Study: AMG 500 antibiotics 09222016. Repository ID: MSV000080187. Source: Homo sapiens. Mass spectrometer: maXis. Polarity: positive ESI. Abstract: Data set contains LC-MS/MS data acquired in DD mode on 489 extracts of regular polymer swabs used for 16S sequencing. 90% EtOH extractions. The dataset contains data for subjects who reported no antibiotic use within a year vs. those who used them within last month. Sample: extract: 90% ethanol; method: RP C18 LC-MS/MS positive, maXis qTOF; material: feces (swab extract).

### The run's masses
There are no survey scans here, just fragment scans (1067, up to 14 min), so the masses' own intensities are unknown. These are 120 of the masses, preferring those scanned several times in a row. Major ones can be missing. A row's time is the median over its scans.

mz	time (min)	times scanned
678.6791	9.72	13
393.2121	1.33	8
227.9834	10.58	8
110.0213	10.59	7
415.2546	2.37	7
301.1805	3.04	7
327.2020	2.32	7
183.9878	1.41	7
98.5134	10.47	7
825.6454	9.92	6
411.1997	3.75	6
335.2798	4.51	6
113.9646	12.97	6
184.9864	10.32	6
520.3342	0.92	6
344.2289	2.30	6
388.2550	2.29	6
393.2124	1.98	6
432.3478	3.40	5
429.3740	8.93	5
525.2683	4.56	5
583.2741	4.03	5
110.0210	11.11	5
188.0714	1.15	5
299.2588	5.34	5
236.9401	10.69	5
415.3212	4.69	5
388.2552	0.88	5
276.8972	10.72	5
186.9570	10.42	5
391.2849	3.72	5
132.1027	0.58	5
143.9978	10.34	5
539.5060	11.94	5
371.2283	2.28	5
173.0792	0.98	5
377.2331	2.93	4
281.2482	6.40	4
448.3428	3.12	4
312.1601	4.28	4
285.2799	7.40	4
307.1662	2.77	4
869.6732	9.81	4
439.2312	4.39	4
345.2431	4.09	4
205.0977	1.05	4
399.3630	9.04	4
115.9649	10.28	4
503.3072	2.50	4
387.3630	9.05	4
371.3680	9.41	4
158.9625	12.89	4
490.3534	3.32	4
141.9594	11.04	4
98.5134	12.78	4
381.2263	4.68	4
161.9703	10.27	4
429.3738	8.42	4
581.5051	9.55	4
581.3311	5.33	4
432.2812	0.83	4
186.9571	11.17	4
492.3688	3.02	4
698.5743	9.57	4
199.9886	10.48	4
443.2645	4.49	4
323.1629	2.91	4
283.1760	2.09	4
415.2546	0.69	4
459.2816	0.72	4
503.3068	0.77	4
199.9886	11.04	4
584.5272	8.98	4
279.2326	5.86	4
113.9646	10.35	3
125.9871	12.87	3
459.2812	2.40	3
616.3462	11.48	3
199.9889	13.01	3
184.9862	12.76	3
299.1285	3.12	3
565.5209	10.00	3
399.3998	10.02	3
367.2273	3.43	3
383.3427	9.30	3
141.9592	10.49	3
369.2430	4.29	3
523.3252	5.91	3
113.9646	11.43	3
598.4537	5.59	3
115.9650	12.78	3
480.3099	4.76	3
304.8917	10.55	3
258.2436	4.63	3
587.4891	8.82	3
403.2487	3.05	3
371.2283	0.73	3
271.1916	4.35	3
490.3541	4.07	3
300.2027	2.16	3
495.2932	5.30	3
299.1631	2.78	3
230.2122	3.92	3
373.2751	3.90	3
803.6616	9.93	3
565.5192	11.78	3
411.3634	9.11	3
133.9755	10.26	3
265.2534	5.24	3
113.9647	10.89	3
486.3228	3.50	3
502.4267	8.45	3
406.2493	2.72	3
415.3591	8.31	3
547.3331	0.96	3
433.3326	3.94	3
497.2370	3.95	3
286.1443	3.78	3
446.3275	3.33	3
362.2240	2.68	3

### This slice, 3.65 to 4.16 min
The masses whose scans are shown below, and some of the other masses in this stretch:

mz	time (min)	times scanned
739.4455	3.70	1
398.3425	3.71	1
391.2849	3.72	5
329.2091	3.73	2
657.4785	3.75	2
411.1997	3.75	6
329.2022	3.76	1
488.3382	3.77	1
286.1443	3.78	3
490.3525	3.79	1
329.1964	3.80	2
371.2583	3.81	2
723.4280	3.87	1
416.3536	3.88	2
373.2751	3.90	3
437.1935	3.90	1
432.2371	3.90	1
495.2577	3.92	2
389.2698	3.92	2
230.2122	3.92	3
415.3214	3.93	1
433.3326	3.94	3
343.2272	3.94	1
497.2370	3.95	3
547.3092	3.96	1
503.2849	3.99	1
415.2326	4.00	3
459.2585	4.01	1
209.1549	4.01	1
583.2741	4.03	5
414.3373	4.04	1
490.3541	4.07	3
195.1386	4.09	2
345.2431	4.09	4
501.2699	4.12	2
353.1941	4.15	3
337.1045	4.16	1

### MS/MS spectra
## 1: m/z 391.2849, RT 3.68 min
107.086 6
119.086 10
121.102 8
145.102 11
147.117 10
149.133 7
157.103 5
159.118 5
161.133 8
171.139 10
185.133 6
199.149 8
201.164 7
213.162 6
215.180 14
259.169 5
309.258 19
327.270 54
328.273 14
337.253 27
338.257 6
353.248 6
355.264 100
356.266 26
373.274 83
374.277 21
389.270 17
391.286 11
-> The ion is C24H39O4+. Class: Steroids and steroid derivatives.
Peak formulas, by exact mass: 107.086: C8H11+ | 119.086: C9H11+ | 121.102: C9H13+ | 145.102: C11H13+ | 147.117: C11H15+ | 149.133: C11H17+ | 159.118: C12H15+ | 161.133: C12H17+ | 171.139: C10H19O2+ | 185.133: C14H17+ | 199.149: C15H19+ loss of C9H20O4 | 201.164: C15H21+ loss of C9H18O4 | 215.180: C16H23+ loss of C8H16O4 | 309.258: C23H33+ | 327.270: C23H35O+ loss of CH2O2 + H2O | 337.253: C24H33O+ loss of 3 H2O | 355.264: C24H35O2+ loss of 2 H2O | 373.274: C24H37O3+ loss of H2O | 391.286: C24H39O4+ precursor

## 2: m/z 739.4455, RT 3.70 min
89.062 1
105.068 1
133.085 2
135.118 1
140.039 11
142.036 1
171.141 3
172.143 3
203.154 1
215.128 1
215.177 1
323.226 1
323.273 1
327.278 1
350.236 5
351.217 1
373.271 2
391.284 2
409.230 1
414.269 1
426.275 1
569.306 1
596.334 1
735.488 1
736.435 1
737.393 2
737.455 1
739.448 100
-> Tentative composition C34H68NaO15+. Another ion of the same compound would help confirm this.

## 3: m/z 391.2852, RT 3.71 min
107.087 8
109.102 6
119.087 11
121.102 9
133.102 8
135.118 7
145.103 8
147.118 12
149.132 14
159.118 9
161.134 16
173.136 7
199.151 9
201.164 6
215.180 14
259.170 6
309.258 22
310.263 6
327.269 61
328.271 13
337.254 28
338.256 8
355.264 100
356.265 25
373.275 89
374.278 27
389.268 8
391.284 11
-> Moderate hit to 12-Ketolithocholic acid, CC(CCC(=O)O)C1CCC2C3CCC4CC(O)CCC4(C)C3CC(=O)C12C; C24H38O4 as [M+H]+. The formula is firmer than the structure.
Peak formulas, by exact mass: 107.087: C8H11+ | 109.102: C8H13+ | 119.087: C9H11+ | 121.102: C9H13+ | 133.102: C10H13+ | 135.118: C10H15+ | 147.118: C11H15+ | 159.118: C12H15+ | 161.134: C12H17+ | 201.164: C15H21+ loss of C9H18O4 | 215.180: C16H23+ loss of C8H16O4 | 259.170: C17H23O2+ loss of C7H16O2 | 309.258: C23H33+ | 327.269: C23H35O+ loss of CH2O2 + H2O | 337.254: C24H33O+ loss of 3 H2O | 355.264: C24H35O2+ loss of 2 H2O | 373.275: C24H37O3+ loss of H2O | 391.284: C24H39O4+ precursor

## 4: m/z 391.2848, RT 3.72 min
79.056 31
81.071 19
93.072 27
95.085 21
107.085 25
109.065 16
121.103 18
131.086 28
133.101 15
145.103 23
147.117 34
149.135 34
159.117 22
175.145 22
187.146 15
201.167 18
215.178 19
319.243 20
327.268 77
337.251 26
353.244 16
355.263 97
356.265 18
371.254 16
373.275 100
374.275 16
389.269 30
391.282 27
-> C24H39O4+; most likely C24H38O4 as [M+H]+. No structure assigned. Class: Steroids and steroid derivatives.
Peak formulas, by exact mass: 81.071: C6H9+ | 95.085: C7H11+ | 109.065: C7H9O+ | 131.086: C10H11+ | 133.101: C10H13+ | 145.103: C11H13+ | 147.117: C11H15+ | 319.243: C24H31+ | 327.268: C23H35O+ loss of CH2O2 + H2O | 355.263: C24H35O2+ loss of 2 H2O | 373.275: C24H37O3+ loss of H2O | 391.282: C24H39O4+ precursor
Structure candidates for C24H38O4 [M+H]+, most likely first: 12-Ketolithocholic acid, CC(CCC(=O)O)C1CCC2C3CCC4CC(O)CCC4(C)C3CC(=O)C12C: 20% | 3beta-Hydroxy-11-oxo-5beta-cholan-24-oic Acid, CC(CCC(=O)O)C1CCC2C3CCC4CC(O)CCC4(C)C3C(=O)CC12C: 6% | 3a,7k-chenodeoxy-cholic-acid, CC(CCC(=O)O)C1CCC2C3C(=O)CC4CC(O)CCC4(C)C3CCC12C: 6% | 7beta-Hydroxy-12-oxo-5beta-cholan-24-oic Acid, CC(CCC(=O)O)C1CCC2C3C(O)CC4CCCCC4(C)C3CC(=O)C12C: 3% | other: 65%

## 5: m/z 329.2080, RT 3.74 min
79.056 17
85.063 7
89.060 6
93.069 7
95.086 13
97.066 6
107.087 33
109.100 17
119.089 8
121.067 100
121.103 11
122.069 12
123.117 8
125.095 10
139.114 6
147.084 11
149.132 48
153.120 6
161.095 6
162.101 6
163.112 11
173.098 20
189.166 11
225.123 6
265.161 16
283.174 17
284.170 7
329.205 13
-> By mass alone: 123.117 C9H15+, 107.087 C8H11+, 97.066 C6H9O+, 95.086 C7H11+, 89.060 C4H9O2+. Formula: undetermined. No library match.

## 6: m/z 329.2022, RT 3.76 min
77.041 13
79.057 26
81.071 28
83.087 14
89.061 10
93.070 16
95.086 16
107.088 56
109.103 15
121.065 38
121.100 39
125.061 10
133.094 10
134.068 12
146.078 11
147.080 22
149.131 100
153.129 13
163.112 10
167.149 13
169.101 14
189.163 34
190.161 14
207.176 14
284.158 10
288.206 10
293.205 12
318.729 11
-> Precursor loses C6H10O5 to 167.149. By mass alone: 169.101 C13H13+, 125.061 C7H9O2+, 95.086 C7H11+, 93.070 C7H9+, 81.071 C6H9+. Formula: undetermined. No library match.

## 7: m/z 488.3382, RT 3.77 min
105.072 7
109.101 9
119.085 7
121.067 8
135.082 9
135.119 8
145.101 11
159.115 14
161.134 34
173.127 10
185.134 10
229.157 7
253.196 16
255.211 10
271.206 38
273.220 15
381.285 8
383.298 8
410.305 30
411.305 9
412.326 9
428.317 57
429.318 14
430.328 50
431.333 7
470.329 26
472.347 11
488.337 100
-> C29H46NO5+; most likely C29H45NO5 as [M+H]+. No structure assigned. Class: Steroids and steroid derivatives.
Peak formulas, by exact mass: 109.101: C8H13+ | 135.082: C9H11O+ | 145.101: C11H13+ | 161.134: C12H17+ | 185.134: C14H17+ | 253.196: C19H25+ | 255.211: C19H27+ | 271.206: C19H27O+ | 383.298: C26H39O2+ loss of C3H7NO3 | 410.305: C24H42O5+• | 428.317: C27H42NO3+ loss of C2H4O2 | 470.329: C29H44NO4+ loss of H2O | 488.337: C29H46NO5+ precursor
Structure candidates for C29H45NO5 [M+H]+, most likely first: CC(=O)OC1CCC2(C)C(CCC3C2CCC2(C)C3CC3OC4(OCC(C)CC4=NO)C(C)C32)C1: 17% | CC(=O)OC1CCC2(C)C(CCC3C2CCC2(C)C3CC3OC4(CC(C)CO4)C(=NO)C(C)C32)C1: 5% | other: 78%

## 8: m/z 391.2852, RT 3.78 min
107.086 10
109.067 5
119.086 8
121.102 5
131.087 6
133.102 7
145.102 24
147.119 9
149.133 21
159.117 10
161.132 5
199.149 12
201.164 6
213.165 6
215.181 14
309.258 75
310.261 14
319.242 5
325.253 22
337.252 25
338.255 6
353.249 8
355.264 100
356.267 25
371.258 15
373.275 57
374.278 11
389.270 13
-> Level 3: C24H38O4 | [M+H]+ | 12-Ketolithocholic acid or isomer | CC(CCC(=O)O)C1CCC2C3CCC4CC(O)CCC4(C)C3CC(=O)C12C. Belongs to Lipids and lipid-like molecules > Steroids and steroid derivatives.
Peak formulas, by exact mass: 107.086: C8H11+ | 119.086: C9H11+ | 121.102: C9H13+ | 131.087: C10H11+ | 133.102: C10H13+ | 145.102: C11H13+ | 149.133: C11H17+ | 159.117: C12H15+ | 199.149: C15H19+ loss of C9H20O4 | 213.165: C16H21+ loss of C8H18O4 | 215.181: C16H23+ loss of C8H16O4 | 309.258: C23H33+ | 355.264: C24H35O2+ loss of 2 H2O | 373.275: C24H37O3+ loss of H2O

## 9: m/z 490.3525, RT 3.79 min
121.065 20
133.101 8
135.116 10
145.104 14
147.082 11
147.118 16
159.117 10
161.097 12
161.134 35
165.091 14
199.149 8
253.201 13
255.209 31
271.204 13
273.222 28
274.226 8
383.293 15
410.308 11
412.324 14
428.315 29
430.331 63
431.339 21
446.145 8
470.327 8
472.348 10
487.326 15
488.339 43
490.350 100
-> By mass alone: 147.118 C11H15+. Formula: undetermined. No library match.

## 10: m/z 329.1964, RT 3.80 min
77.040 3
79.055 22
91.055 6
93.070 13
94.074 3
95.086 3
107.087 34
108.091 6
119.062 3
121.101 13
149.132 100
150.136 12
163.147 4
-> The ion is C17H29O6+. Class: Carboxylic acids and derivatives. May be an in-source fragment.
Peak formulas, by exact mass: 79.055: C6H7+ | 91.055: C7H7+ | 93.070: C7H9+ | 107.087: C8H11+ | 121.101: C9H13+ | 149.132: C11H17+ loss of C6H12O6

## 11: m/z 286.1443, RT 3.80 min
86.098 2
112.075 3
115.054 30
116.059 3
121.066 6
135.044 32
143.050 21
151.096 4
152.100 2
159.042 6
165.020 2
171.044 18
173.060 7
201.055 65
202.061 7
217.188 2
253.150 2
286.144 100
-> The ion is C17H20NO3+. Class: Benzodioxoles.
Peak formulas, by exact mass: 112.075: C6H10NO+ loss of C11H10O2 | 121.066: C8H9O+ loss of C9H11NO2 | 135.044: C8H7O2+ loss of C9H13NO | 143.050: C10H7O+ loss of C7H13NO2 | 171.044: C11H7O2+ loss of C6H13NO | 173.060: C11H9O2+ loss of C6H11NO | 201.055: C12H9O3+ loss of C5H11N | 286.144: C17H20NO3+ precursor

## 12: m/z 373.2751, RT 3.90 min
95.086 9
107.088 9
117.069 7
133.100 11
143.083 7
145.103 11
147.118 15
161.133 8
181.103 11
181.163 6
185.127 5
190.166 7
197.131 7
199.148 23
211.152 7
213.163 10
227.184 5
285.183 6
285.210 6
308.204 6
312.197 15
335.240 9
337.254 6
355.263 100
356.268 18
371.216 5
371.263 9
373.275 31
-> The ion is C24H37O3+. Class: Steroids and steroid derivatives.
Peak formulas, by exact mass: 95.086: C7H11+ | 145.103: C11H13+ | 147.118: C11H15+ | 161.133: C12H17+ | 337.254: C24H33O+ loss of 2 H2O | 355.263: C24H35O2+ loss of H2O | 373.275: C24H37O3+ precursor

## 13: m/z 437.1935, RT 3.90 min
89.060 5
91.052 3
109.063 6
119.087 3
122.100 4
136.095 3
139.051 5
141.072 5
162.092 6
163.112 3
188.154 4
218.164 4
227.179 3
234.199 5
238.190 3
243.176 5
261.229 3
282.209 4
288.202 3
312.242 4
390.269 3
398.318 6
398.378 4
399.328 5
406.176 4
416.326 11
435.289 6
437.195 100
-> Tentative composition C24H30NaO6+.

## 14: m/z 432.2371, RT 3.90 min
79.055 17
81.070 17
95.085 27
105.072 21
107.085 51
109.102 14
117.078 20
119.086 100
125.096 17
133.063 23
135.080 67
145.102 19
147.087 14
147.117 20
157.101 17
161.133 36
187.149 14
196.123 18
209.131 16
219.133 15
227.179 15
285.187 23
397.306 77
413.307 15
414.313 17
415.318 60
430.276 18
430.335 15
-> By mass alone: 161.133 C12H17+, 147.117 C11H15+, 145.102 C11H13+, 119.086 C9H11+, 109.102 C8H13+, 81.070 C6H9+, 79.055 C6H7+. Formula: undetermined. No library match.

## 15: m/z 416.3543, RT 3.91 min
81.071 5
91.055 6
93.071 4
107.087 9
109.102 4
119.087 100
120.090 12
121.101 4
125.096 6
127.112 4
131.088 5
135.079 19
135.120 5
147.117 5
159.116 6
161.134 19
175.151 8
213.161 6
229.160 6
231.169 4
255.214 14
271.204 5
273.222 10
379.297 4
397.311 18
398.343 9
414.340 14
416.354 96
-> The ion is C27H46NO2+. Class: Steroids and steroid derivatives.
Peak formulas, by exact mass: 81.071: C6H9+ | 91.055: C7H7+ | 93.071: C7H9+ | 107.087: C8H11+ | 109.102: C8H13+ | 119.087: C9H11+ | 121.101: C9H13+ | 127.112: C8H15O+ | 147.117: C11H15+ | 161.134: C12H17+ | 229.160: C16H21O+ loss of C11H25NO | 273.222: C19H29O+ loss of C8H17NO | 398.343: C27H44NO+ loss of H2O | 416.354: C27H46NO2+ precursor

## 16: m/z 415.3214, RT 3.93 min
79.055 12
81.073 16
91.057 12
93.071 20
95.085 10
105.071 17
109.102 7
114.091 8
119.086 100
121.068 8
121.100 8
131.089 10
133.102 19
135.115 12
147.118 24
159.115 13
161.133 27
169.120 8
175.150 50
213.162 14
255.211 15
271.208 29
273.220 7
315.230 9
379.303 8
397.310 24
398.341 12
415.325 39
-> The ion is C27H43O3+.
Peak formulas, by exact mass: 79.055: C6H7+ | 93.071: C7H9+ | 95.085: C7H11+ | 105.071: C8H9+ | 109.102: C8H13+ | 119.086: C9H11+ | 133.102: C10H13+ | 147.118: C11H15+ | 161.133: C12H17+ | 175.150: C13H19+ | 271.208: C19H27O+ loss of C8H16O2 | 379.303: C27H39O+ loss of 2 H2O | 415.325: C27H43O3+ precursor

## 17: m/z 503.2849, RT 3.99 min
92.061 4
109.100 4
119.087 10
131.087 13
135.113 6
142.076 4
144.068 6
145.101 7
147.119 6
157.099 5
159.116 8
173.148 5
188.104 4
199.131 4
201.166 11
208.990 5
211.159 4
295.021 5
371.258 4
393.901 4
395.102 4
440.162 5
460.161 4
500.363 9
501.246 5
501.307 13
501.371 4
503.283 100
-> By mass alone: 135.113 C5H15N2O2+. Formula: undetermined. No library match.

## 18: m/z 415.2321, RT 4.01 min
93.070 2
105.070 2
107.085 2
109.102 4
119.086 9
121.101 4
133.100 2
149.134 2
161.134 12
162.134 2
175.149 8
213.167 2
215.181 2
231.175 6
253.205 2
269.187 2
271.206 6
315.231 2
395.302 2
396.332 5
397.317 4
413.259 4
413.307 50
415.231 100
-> By mass alone: 161.134 C12H17+, 121.101 C9H13+, 119.086 C9H11+, 109.102 C8H13+. Formula: undetermined. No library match.

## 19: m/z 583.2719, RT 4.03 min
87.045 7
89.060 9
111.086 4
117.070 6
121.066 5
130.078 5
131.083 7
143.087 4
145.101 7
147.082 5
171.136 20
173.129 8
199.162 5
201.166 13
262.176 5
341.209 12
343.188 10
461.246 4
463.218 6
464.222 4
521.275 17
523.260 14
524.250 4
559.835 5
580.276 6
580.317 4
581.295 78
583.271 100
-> By mass alone: 143.087 C11H11+, 121.066 C8H9O+, 117.070 C9H9+, 89.060 C4H9O2+, 87.045 C4H7O2+. Formula: undetermined. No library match.

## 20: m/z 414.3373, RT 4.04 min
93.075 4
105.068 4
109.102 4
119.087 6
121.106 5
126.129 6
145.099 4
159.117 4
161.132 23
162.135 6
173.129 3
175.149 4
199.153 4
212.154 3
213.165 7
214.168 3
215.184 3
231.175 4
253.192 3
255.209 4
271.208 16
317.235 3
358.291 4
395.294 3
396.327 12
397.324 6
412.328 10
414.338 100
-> The ion is C27H44NO2+.

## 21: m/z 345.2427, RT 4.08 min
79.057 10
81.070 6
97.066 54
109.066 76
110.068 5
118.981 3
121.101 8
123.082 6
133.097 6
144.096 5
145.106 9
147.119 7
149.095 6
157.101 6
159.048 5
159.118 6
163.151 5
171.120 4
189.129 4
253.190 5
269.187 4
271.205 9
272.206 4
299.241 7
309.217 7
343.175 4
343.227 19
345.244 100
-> The ion is C22H33O3+. A better scan would help confirm this.

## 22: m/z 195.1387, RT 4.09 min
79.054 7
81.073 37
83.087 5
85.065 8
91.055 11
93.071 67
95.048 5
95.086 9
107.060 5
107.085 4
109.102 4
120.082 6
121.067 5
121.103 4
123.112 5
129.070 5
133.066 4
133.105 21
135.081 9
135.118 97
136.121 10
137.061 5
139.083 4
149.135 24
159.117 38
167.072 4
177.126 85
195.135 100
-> Precursor loses 2 H2O to 159.117, C2H4O2 to 135.118. By mass alone: 135.118 C10H15+, 135.081 C9H11O+, 120.082 C8H10N+, 95.086 C7H11+, 91.055 C7H7+, 79.054 C6H7+. Formula: undetermined. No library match.

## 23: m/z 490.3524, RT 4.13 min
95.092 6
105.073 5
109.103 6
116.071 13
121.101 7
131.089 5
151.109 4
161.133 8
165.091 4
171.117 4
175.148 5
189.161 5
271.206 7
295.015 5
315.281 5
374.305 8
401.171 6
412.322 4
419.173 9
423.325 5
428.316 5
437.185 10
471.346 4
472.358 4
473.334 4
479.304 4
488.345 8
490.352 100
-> By mass alone: 171.117 C13H15+, 161.133 C12H17+, 121.101 C9H13+, 116.071 C5H10NO2+. Formula: undetermined. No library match.

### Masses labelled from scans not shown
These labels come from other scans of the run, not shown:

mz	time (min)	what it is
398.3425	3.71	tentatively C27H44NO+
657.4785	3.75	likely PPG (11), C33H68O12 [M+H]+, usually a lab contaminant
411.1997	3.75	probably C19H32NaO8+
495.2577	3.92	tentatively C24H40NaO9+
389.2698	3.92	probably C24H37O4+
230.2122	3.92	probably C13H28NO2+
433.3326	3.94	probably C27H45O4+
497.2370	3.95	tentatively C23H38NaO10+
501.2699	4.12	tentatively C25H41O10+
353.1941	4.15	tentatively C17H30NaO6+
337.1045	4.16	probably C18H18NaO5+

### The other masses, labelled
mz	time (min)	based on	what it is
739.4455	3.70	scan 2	tentatively C34H68NaO15+
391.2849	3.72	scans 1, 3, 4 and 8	tentatively 12-Ketolithocholic acid or an isomer, C24H38O4 [M+H]+
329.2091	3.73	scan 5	unassigned
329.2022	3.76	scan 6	unassigned
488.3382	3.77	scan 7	probably C29H45NO5 [M+H]+
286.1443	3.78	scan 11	C17H20NO3+
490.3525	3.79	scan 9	unassigned
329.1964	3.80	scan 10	C17H29O6+
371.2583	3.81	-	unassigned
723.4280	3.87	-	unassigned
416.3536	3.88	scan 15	C27H46NO2+
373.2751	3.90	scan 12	C24H37O3+
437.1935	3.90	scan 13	tentatively C24H30NaO6+
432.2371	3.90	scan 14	unassigned
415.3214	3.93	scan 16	C27H43O3+
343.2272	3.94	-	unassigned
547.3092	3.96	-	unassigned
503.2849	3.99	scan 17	unassigned
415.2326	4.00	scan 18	unassigned
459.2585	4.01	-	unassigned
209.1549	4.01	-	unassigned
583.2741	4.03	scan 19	unassigned
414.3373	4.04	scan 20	probably C27H44NO2+
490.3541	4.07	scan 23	unassigned
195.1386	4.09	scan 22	unassigned
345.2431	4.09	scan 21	probably C22H33O3+